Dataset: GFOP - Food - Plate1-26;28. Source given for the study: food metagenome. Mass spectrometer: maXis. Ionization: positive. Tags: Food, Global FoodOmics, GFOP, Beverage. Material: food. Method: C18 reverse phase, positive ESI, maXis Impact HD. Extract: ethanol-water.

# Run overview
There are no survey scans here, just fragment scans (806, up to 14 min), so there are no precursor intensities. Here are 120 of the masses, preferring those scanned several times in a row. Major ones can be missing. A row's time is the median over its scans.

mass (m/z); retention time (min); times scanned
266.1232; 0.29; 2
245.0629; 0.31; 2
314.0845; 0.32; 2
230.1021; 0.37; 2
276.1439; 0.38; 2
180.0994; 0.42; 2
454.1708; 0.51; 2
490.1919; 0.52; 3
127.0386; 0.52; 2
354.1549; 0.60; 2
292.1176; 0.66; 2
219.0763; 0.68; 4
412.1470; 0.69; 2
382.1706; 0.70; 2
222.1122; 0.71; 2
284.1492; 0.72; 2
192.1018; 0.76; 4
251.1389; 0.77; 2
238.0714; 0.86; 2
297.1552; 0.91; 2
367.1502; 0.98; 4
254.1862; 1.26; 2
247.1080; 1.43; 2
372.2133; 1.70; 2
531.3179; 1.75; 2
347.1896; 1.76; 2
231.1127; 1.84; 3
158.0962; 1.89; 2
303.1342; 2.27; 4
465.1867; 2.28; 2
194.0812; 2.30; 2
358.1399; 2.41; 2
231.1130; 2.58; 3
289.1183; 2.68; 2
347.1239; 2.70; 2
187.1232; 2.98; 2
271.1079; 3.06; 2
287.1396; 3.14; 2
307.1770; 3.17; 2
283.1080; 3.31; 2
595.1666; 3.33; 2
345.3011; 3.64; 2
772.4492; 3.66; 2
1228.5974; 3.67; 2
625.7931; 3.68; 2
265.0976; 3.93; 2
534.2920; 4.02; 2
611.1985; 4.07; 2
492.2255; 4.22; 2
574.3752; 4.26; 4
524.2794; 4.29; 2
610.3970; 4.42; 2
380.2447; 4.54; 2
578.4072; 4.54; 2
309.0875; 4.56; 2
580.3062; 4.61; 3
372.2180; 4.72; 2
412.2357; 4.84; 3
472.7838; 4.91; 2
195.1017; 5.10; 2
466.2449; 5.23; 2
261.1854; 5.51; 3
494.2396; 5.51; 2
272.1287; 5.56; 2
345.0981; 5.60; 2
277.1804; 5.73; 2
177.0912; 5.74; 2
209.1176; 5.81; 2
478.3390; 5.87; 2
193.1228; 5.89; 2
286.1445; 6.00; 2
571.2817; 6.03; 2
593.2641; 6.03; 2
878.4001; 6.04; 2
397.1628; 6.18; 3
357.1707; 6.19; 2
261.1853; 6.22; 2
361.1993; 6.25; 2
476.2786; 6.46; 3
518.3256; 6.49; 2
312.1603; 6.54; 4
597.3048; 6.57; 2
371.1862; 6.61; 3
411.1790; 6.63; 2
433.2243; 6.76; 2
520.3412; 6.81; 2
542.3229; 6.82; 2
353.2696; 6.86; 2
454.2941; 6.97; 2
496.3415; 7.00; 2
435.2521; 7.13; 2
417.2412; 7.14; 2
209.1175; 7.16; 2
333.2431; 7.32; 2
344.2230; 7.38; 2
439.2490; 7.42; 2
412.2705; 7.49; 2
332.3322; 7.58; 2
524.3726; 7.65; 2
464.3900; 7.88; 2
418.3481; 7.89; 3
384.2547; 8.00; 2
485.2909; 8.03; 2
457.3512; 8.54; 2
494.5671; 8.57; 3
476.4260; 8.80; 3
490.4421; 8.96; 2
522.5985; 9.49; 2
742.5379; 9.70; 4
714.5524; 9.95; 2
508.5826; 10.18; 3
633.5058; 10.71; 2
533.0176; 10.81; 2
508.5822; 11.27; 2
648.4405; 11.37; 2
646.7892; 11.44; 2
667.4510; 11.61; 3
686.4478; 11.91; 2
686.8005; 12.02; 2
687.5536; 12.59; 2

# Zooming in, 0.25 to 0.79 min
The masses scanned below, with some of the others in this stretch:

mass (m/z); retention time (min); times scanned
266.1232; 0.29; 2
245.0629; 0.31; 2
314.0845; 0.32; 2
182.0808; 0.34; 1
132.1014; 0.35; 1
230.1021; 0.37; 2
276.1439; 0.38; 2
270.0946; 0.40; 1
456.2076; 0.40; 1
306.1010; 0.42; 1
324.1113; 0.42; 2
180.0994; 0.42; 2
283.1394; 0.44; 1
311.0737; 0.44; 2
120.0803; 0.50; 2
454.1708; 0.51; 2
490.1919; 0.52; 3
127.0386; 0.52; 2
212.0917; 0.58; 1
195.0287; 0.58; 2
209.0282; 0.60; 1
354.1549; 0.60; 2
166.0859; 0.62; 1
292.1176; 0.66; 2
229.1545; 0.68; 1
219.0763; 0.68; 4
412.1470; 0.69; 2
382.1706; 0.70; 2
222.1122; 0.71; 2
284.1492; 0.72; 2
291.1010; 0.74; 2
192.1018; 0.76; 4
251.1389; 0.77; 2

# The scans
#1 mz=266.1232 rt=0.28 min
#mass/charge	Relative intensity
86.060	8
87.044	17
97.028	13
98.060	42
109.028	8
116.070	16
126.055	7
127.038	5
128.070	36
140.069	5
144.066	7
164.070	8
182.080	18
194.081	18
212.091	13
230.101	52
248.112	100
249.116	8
Level 3: related to the [M+H]+ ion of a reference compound, CC(NC(C=O)C(O)C(O)C(O)CO)C(O)O, with +C (+12.0000 Da). That gives C10H19NO7 ([M+H]+). The scaffold is a hypothesis.
Peaks: m/z 86.060 C4H8NO+ | m/z 97.028 C5H5O2+ | m/z 98.060 C5H8NO+ | m/z 109.028 C6H5O2+ | m/z 116.070 C5H10NO2+ | m/z 127.038 C6H7O3+ | m/z 128.070 C6H10NO2+ | m/z 144.066 C6H10NO3+ | m/z 164.070 C9H10NO2+ | m/z 194.081 C10H12NO3+ | m/z 230.101 C10H16NO5+ (loss of 2 H2O) | m/z 248.112 C10H18NO6+ (loss of H2O)

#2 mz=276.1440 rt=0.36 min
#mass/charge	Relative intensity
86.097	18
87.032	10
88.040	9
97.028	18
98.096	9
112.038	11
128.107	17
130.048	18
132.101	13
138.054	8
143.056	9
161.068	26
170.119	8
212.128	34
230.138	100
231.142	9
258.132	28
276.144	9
Composition C12H22NO6+; not identified further. Estimated probability 1.00. Class: Carboxylic acids and derivatives.
Peaks: m/z 86.097 C5H12N+ | m/z 88.040 C3H6NO2+ | m/z 97.028 C5H5O2+ | m/z 98.096 C6H12N+ | m/z 112.038 C5H6NO2+ | m/z 128.107 C7H14NO+ | m/z 132.101 C6H14NO2+ | m/z 212.128 C11H18NO3+ (loss of CH2O2 + H2O) | m/z 230.138 C11H20NO4+ (loss of CH2O2) | m/z 276.144 C12H22NO6+ (precursor)
Ranked candidates for C12H23NO7 [M+H-H2O]+: CC(C)CC(NCC(=O)C(O)C(O)C(O)CO)C(=O)O (0.18) | CC(C)CC(NC(C=O)C(O)C(O)C(O)CO)C(=O)O (0.16) | other (0.66)

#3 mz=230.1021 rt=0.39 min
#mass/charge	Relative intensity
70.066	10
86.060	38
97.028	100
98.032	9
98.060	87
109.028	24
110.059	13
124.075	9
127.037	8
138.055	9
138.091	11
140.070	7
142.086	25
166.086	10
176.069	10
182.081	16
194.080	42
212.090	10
Appears at about the same time as scan 1, and the two masses fit one molecule, C10H19NO7, as [M+H]+ there and [M+H-2H2O]+ here. The ion is then C10H16NO5+.
Peaks: m/z 70.066 C4H8N+ | m/z 86.060 C4H8NO+ | m/z 97.028 C5H5O2+ | m/z 98.060 C5H8NO+ | m/z 109.028 C6H5O2+ | m/z 124.075 C7H10NO+ | m/z 138.055 C7H8NO2+ (loss of C3H8O3) | m/z 138.091 C8H12NO+ (loss of C2H4O4) | m/z 140.070 C7H10NO2+ (loss of C3H6O3) | m/z 142.086 C7H12NO2+ (loss of C3H4O3) | m/z 166.086 C9H12NO2+ (loss of CH2O2 + H2O) | m/z 182.081 C9H12NO3+ (loss of CH4O2) | m/z 194.080 C10H12NO3+ (loss of 2 H2O)
Ranked candidates for C10H17NO6 [M+H-H2O]+: 1-[(2,3,4,5-tetrahydroxyoxan-2-yl)methyl]pyrrolidin-2-one, O=C1CCCN1CC1(O)OCC(O)C(O)C1O (0.21) | other (0.79)

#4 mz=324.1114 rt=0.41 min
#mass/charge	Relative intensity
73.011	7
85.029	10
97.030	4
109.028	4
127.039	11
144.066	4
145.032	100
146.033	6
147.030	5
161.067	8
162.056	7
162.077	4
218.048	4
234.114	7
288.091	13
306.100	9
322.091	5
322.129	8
Ion C12H22NO7S+, likely [M+H]+ of C12H21NO7S; structure open. Estimated probability 0.94. Class: Carboxylic acids and derivatives.
Peaks: m/z 73.011 C3H5S+ | m/z 85.029 C4H5O2+ | m/z 127.039 C6H7O3+ | m/z 144.066 C6H10NO3+ | m/z 145.032 C6H9O2S+ | m/z 147.030 C5H7O5+ | m/z 218.048 C8H12NO4S+ | m/z 288.091 C12H18NO5S+ (loss of 2 H2O) | m/z 306.100 C12H20NO6S+ (loss of H2O)

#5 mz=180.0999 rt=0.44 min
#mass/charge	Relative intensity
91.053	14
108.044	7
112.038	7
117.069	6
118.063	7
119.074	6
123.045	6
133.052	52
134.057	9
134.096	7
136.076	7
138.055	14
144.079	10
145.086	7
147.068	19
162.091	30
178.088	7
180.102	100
Ion C10H14NO2+, likely [M+H]+ of C10H13NO2; structure open. Estimated probability 0.82.
Peaks: m/z 108.044 C6H6NO+ (loss of C4H8O) | m/z 112.038 C5H6NO2+ (loss of C5H8) | m/z 117.069 C9H9+ (loss of CH5NO2) | m/z 119.074 C8H9N+• | m/z 133.052 C8H7NO+• | m/z 134.096 C9H12N+ (loss of CH2O2) | m/z 136.076 C8H10NO+ (loss of C2H4O) | m/z 138.055 C7H8NO2+ (loss of C3H6) | m/z 147.068 C9H9NO+• | m/z 162.091 C10H12NO+ (loss of H2O) | m/z 180.102 C10H14NO2+ (precursor)

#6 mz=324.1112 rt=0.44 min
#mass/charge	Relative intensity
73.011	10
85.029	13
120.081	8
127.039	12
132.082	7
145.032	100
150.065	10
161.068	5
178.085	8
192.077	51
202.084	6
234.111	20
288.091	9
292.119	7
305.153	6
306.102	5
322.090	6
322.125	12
Composition C12H22NO7S+; not identified further. Estimated probability 0.97. Class: Carboxylic acids and derivatives. This scan alone may not settle the call.
Peaks: m/z 73.011 C3H5S+ | m/z 85.029 C4H5O2+ | m/z 120.081 C8H10N+ | m/z 127.039 C6H7O3+ | m/z 145.032 C6H9O2S+ | m/z 192.077 C11H12O3+• | m/z 288.091 C12H18NO5S+ (loss of 2 H2O) | m/z 306.102 C12H20NO6S+ (loss of H2O)

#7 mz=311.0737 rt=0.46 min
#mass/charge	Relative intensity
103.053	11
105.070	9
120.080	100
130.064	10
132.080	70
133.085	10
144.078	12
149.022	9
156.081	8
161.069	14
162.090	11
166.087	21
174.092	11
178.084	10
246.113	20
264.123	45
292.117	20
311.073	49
By mass alone: 132.080 C9H10N+, 120.080 C8H10N+, 105.070 C8H9+.

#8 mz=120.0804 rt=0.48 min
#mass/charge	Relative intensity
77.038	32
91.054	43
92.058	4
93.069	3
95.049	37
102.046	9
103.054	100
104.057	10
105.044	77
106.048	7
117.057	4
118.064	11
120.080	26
Composition C8H10N+; not identified further. Estimated probability 1.00.
Peaks: m/z 77.038 C6H5+ (loss of C2H5N) | m/z 91.054 C7H7+ (loss of CH3N) | m/z 103.054 C8H7+ (loss of NH3) | m/z 120.080 C8H10N+ (precursor)

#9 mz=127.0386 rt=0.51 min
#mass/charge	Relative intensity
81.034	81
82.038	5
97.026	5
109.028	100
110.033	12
Composition C6H7O3+; not identified further. Estimated probability 1.00.
Peaks: m/z 81.034 C5H5O+ (loss of CH2O2) | m/z 109.028 C6H5O2+ (loss of H2O)

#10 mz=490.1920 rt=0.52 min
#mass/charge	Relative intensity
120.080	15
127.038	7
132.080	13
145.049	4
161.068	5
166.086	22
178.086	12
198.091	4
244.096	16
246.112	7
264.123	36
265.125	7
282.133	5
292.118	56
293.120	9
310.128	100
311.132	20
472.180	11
Ion C21H32NO12+, likely [M+H]+ of C21H31NO12; structure open. Estimated probability 0.99. Class: Carboxylic acids and derivatives.
Peaks: m/z 120.080 C8H10N+ | m/z 127.038 C6H7O3+ | m/z 132.080 C9H10N+ | m/z 166.086 C9H12NO2+ | m/z 178.086 C10H12NO2+ | m/z 198.091 C13H12NO+ | m/z 244.096 C14H14NO3+ | m/z 246.112 C14H16NO3+ | m/z 264.123 C14H18NO4+ | m/z 282.133 C14H20NO5+ | m/z 292.118 C15H18NO5+ | m/z 310.128 C15H20NO6+ | m/z 472.180 C21H30NO11+ (loss of H2O)
Ranked candidates for C21H31NO12 [M+H]+: O=C(O)C(Cc1ccccc1)NCC1(O)OCC(O)C(OC2OC(CO)C(O)C(O)C2O)C1O (0.24) | O=C(O)C(Cc1ccccc1)NCC1(O)OC(CO)C(OC2OC(CO)C(O)C(O)C2O)C1O (in silico) (0.06) | other (0.70)

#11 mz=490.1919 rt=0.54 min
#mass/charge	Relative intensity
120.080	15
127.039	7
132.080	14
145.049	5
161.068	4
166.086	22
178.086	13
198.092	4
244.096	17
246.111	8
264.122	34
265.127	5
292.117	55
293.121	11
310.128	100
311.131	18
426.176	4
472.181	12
Ion C21H32NO12+, likely [M+H]+ of C21H31NO12; structure open. Estimated probability 0.99. Class: Carboxylic acids and derivatives.
Peaks: m/z 120.080 C8H10N+ | m/z 127.039 C6H7O3+ | m/z 132.080 C9H10N+ | m/z 145.049 C6H9O4+ | m/z 166.086 C9H12NO2+ | m/z 178.086 C10H12NO2+ | m/z 244.096 C14H14NO3+ | m/z 264.122 C14H18NO4+ | m/z 292.117 C15H18NO5+ | m/z 310.128 C15H20NO6+ | m/z 426.176 C20H28NO9+ (loss of CH2O2 + H2O) | m/z 472.181 C21H30NO11+ (loss of H2O)
Ranked candidates for C21H31NO12 [M+H]+: O=C(O)C(Cc1ccccc1)NCC1(O)OCC(O)C(OC2OC(CO)C(O)C(O)C2O)C1O (0.24) | O=C(O)C(Cc1ccccc1)NCC1(O)OC(CO)C(OC2OC(CO)C(O)C(O)C2O)C1O (in silico) (0.06) | other (0.70)

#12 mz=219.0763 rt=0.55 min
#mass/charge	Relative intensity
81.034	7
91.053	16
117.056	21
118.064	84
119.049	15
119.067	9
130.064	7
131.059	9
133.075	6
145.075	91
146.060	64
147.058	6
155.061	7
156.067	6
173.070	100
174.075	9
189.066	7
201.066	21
Best ion formula, uncertain: C11H11N2O3+. This ion alone may not settle the call. Estimated probability 0.72.
Peaks: m/z 81.034 C5H5O+ | m/z 91.053 C7H7+ | m/z 118.064 C8H8N+ | m/z 119.049 C8H7O+ | m/z 130.064 C9H8N+ (loss of C2H3NO3) | m/z 145.075 C9H9N2+ (loss of C2H2O3) | m/z 146.060 C9H8NO+ (loss of C2H3NO2) | m/z 155.061 C10H7N2+ (loss of CH2O2 + H2O) | m/z 173.070 C10H9N2O+ (loss of CH2O2) | m/z 189.066 C10H9N2O2+ (loss of CH2O) | m/z 201.066 C11H9N2O2+ (loss of H2O)

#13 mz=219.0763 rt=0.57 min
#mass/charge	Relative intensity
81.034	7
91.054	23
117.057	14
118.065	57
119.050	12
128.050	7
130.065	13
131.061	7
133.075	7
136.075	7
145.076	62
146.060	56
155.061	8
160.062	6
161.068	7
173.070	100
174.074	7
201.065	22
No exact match. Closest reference: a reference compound, O=C(O)c1ccc(O)c2ncccc12 ([M+H]+ 190.0499), shifted by +29.0265 (+CH3N). Formula C11H10N2O3, [M+H]+. Treat the relationship as a lead only.
Peaks: m/z 91.054 C7H7+ | m/z 117.057 C8H7N+• | m/z 118.065 C8H8N+ | m/z 119.050 C8H7O+ | m/z 128.050 C9H6N+ (loss of C2H5NO3) | m/z 130.065 C9H8N+ (loss of C2H3NO3) | m/z 131.061 C8H7N2+ (loss of C3H4O3) | m/z 133.075 C8H9N2+ (loss of C3H2O3) | m/z 145.076 C9H9N2+ (loss of C2H2O3) | m/z 146.060 C9H8NO+ (loss of C2H3NO2) | m/z 155.061 C10H7N2+ (loss of CH2O2 + H2O) | m/z 173.070 C10H9N2O+ (loss of CH2O2)

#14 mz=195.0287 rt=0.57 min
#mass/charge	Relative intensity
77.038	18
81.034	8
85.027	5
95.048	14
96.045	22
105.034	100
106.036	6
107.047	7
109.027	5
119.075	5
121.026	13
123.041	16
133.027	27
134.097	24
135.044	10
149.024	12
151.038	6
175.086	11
Ranked ion formulas (unconfirmed): C9H7O5+, score 0.53. Top candidate: [M+H]+ of C9H6O5. Assuming C9H7O5+: assigned product ions: 149.024 C8H5O3+, 105.034 C7H5O+, 95.048 C6H7O+, 81.034 C5H5O+, 77.038 C6H5+.

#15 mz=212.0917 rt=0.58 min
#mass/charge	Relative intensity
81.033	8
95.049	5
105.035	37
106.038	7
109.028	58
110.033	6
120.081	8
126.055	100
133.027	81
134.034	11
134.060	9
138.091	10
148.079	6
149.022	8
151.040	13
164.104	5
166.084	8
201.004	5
Best ion formula, uncertain: C10H14NO4+. This scan alone may not settle the call. Estimated probability 0.74.
Peaks: m/z 81.033 C5H5O+ | m/z 95.049 C6H7O+ | m/z 109.028 C6H5O2+ | m/z 120.081 C8H10N+ (loss of C2H4O4) | m/z 126.055 C6H8NO2+ (loss of C4H6O2) | m/z 134.060 C8H8NO+ (loss of C2H6O3) | m/z 138.091 C8H12NO+ (loss of C2H2O3) | m/z 151.040 C8H7O3+ (loss of C2H7NO)

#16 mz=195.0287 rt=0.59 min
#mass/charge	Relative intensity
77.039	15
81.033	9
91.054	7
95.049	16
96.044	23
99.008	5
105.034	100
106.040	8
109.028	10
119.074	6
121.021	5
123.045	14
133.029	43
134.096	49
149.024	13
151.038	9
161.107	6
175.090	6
Mass differences fit CH2O2 to 149.024. By mass alone: 123.045 C7H7O2+, 109.028 C6H5O2+, 91.054 C7H7+, 81.033 C5H5O+, 77.039 C6H5+.

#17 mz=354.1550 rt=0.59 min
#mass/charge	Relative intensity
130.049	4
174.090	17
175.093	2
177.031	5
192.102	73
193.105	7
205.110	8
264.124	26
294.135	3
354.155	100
Ion C17H24NO7+, likely [M+H]+ of C17H23NO7; structure open. Estimated probability 0.70.
Peaks: m/z 130.049 C5H8NO3+ | m/z 192.102 C11H14NO2+ | m/z 205.110 C12H15NO2+• | m/z 264.124 C14H18NO4+ (loss of C3H6O3) | m/z 354.155 C17H24NO7+ (precursor)

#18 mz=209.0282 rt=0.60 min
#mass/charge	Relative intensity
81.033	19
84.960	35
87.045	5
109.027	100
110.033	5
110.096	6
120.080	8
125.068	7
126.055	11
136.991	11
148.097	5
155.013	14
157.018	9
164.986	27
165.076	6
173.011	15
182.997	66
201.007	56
Not annotated.

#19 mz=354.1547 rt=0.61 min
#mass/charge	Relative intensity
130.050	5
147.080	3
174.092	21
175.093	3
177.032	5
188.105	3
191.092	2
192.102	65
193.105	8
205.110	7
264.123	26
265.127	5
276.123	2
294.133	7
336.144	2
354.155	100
Ion C17H24NO7+, likely [M+H]+ of C17H23NO7; structure open. Estimated probability 0.71.
Peaks: m/z 130.050 C5H8NO3+ | m/z 147.080 C10H11O+ | m/z 174.092 C11H12NO+ | m/z 192.102 C11H14NO2+ | m/z 205.110 C12H15NO2+• | m/z 264.123 C14H18NO4+ (loss of C3H6O3) | m/z 294.133 C15H20NO5+ (loss of C2H4O2) | m/z 354.155 C17H24NO7+ (precursor)

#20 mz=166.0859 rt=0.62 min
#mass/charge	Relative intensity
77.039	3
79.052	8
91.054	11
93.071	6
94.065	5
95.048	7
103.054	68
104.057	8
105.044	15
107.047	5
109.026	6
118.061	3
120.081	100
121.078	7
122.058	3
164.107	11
Best ion formula, uncertain: C9H12NO2+. This scan alone may not settle the call. Estimated probability 0.76.
Peaks: m/z 91.054 C7H7+ (loss of C2H5NO2) | m/z 94.065 C6H8N+ (loss of C3H4O2) | m/z 103.054 C8H7+ (loss of CH5NO2) | m/z 120.081 C8H10N+ (loss of CH2O2)
Ranked candidates for C9H11NO2 [M+H]+: Phenylalanine, NC(Cc1ccccc1)C(=O)O (0.20) | other (0.80)

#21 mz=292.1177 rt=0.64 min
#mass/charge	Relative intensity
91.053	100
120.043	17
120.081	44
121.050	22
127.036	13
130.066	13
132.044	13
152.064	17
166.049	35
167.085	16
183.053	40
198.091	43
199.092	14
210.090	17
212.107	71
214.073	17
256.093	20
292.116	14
Ion C15H18NO5+, likely [M+H]+ of C15H17NO5; structure open. Estimated probability 0.91.
Peaks: m/z 91.053 C7H7+ | m/z 120.043 C7H6NO+ | m/z 120.081 C8H10N+ | m/z 121.050 C4H9O4+ | m/z 130.066 C9H8N+ | m/z 132.044 C8H6NO+ | m/z 166.049 C8H8NO3+ | m/z 167.085 C13H11+ | m/z 183.053 C8H9NO4+• | m/z 198.091 C13H12NO+ (loss of C2H6O4) | m/z 212.107 C14H14NO+ (loss of CH4O4) | m/z 292.116 C15H18NO5+ (precursor)

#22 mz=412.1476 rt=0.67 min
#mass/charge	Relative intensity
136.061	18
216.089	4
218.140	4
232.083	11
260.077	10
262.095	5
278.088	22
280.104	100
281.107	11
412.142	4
Ion C16H22N5O8+, likely [M+H]+ of C16H21N5O8; structure open. Estimated probability 0.89.
Peaks: m/z 218.140 C11H16N5+ | m/z 232.083 C10H10N5O2+ | m/z 278.088 C11H12N5O4+ | m/z 280.104 C11H14N5O4+
Ranked candidates for C16H21N5O8 [M+H]+: O=C(O)CCCC(Nc1ncnc2c1ncn2C1OC(CO)C(O)C1O)C(=O)O (in silico) (0.16) | CC1(C(=O)[O-])Nc2c3ncn(C4OC(CO)C(O)C4O)c3nc[n+]2C(C)(O)C1O (0.08) | other (0.76)

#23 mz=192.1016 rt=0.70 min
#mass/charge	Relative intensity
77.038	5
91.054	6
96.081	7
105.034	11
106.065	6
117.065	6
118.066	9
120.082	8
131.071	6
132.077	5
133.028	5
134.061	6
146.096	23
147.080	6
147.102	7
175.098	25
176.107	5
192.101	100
Best ion formula, uncertain: C11H14NO2+. Estimated probability 0.76.
Peaks: m/z 77.038 C6H5+ | m/z 91.054 C7H7+ | m/z 96.081 C6H10N+ (loss of C5H4O2) | m/z 105.034 C7H5O+ (loss of C4H9NO) | m/z 106.065 C7H8N+ (loss of C4H6O2) | m/z 118.066 C8H8N+ (loss of C3H6O2) | m/z 120.082 C8H10N+ (loss of C3H4O2) | m/z 133.028 C8H5O2+ (loss of C3H9N) | m/z 134.061 C8H8NO+ (loss of C3H6O) | m/z 146.096 C10H12N+ (loss of CH2O2) | m/z 147.080 C10H11O+ (loss of CH3NO) | m/z 192.101 C11H14NO2+ (precursor)

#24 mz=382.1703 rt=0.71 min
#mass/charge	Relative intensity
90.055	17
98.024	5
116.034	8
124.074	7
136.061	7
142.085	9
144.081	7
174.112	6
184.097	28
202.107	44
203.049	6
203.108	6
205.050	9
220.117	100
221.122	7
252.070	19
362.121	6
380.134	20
Composition C15H28NO10+; not identified further.

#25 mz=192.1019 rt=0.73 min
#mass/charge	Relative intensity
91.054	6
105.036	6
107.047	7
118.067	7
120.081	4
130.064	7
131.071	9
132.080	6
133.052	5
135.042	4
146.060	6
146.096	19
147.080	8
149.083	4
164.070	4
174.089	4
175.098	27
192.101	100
Best ion formula, uncertain: C11H14NO2+. This scan alone may not settle the call.

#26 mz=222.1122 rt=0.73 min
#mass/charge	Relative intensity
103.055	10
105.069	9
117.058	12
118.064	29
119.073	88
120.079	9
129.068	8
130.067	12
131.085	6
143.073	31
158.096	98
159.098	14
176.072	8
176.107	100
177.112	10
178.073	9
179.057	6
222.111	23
[M+H]+ of C12H15NO3; best candidate, uncertain: 2-(2-oxopropylamino)-3-phenylpropanoic acid, CC(=O)CNC(Cc1ccccc1)C(=O)O. This scan alone may not settle the call. Estimated probability 0.64.
Peaks: m/z 103.055 C8H7+ | m/z 105.069 C8H9+ | m/z 117.058 C8H7N+• | m/z 118.064 C8H8N+ | m/z 119.073 C8H9N+• | m/z 131.085 C10H11+ (loss of C2H5NO3) | m/z 143.073 C10H9N+• | m/z 158.096 C11H12N+ (loss of CH2O2 + H2O) | m/z 176.107 C11H14NO+ (loss of CH2O2) | m/z 222.111 C12H16NO3+ (precursor)
Ranked candidates for C12H15NO3 [M+H]+: 2-(2-oxopropylamino)-3-phenylpropanoic acid, CC(=O)CNC(Cc1ccccc1)C(=O)O (0.64) | other (0.36)

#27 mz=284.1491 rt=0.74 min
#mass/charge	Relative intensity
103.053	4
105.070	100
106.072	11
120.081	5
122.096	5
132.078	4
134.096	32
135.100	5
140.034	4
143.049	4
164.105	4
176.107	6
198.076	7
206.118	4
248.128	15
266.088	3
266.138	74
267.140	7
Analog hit: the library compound | OCC(O)C(O)C(O)CNCCc1ccccc1 | [M+H]+ | delta +27.9949 | +CO. Formula C14H21NO5, [M+H]+. The scaffold is a hypothesis.
Peaks: m/z 105.070 C8H9+ | m/z 122.096 C8H12N+ | m/z 134.096 C9H12N+ | m/z 176.107 C11H14NO+ | m/z 248.128 C14H18NO3+ (loss of 2 H2O) | m/z 266.138 C14H20NO4+ (loss of H2O)

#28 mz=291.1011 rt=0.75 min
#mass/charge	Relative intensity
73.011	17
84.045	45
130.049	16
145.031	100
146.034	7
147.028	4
Putatively Glutamyl-S-allylcysteine (C11H18N2O5S, [M+H]+): C=CCSCC(NC(=O)CCC(N)C(=O)O)C(=O)O Stereochemistry is not determined. Compound class: Carboxylic acids and derivatives.
Peaks: m/z 73.011 C3H5S+ | m/z 84.045 C4H6NO+ | m/z 130.049 C5H8NO3+ (piece *C(=O)CCC(N)C(=O)O) | m/z 145.031 C6H9O2S+ (piece *C(CSCC=C)C(=O)O)

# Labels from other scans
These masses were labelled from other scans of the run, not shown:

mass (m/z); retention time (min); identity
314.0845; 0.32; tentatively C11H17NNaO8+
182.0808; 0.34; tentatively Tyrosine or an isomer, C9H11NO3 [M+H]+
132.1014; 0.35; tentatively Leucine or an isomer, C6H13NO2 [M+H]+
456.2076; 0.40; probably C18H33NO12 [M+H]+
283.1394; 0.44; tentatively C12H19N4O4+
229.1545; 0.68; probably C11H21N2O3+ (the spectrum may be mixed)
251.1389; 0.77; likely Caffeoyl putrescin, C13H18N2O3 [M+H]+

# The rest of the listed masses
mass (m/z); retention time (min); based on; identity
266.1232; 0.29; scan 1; probably C10H19NO7 [M+H]+
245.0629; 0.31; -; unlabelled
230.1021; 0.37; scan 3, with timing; probably [M+H-2H2O]+ of the molecule that gives 266.1232 (C10H19NO7)
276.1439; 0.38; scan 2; C12H22NO6+
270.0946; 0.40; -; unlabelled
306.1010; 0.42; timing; probably [M+H-H2O]+ of the molecule that gives 324.1113 (C12H21NO7S)
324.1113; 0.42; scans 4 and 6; probably C12H21NO7S [M+H]+
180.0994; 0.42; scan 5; probably C10H13NO2 [M+H]+
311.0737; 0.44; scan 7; unlabelled
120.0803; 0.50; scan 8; C8H10N+
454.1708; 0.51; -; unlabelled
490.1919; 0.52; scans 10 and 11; probably C21H31NO12 [M+H]+
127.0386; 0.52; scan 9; C6H7O3+
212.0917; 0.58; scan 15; tentatively C10H14NO4+
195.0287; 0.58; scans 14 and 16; unlabelled
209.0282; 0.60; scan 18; unlabelled
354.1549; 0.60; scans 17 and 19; probably C17H23NO7 [M+H]+
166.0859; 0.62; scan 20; tentatively C9H12NO2+
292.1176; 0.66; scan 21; probably C15H17NO5 [M+H]+
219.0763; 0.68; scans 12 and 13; probably C11H10N2O3 [M+H]+
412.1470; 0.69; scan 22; probably C16H21N5O8 [M+H]+
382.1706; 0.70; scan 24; probably C15H28NO10+
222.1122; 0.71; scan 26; tentatively 2-(2-oxopropylamino)-3-phenylpropanoic acid, C12H15NO3 [M+H]+
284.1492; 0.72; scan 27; probably C14H21NO5 [M+H]+
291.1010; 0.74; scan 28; putatively Glutamyl-S-allylcysteine, C11H18N2O5S [M+H]+
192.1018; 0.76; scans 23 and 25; tentatively C11H14NO2+

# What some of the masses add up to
- At 0.29 min, 2 masses probably come from one molecule, C10H19NO7: 266.1232 [M+H]+ and 230.1021 [M+H-2H2O]+.
- At 0.42 min, 2 masses probably come from one molecule, C12H21NO7S: 324.1113 [M+H]+ and 306.1010 [M+H-H2O]+.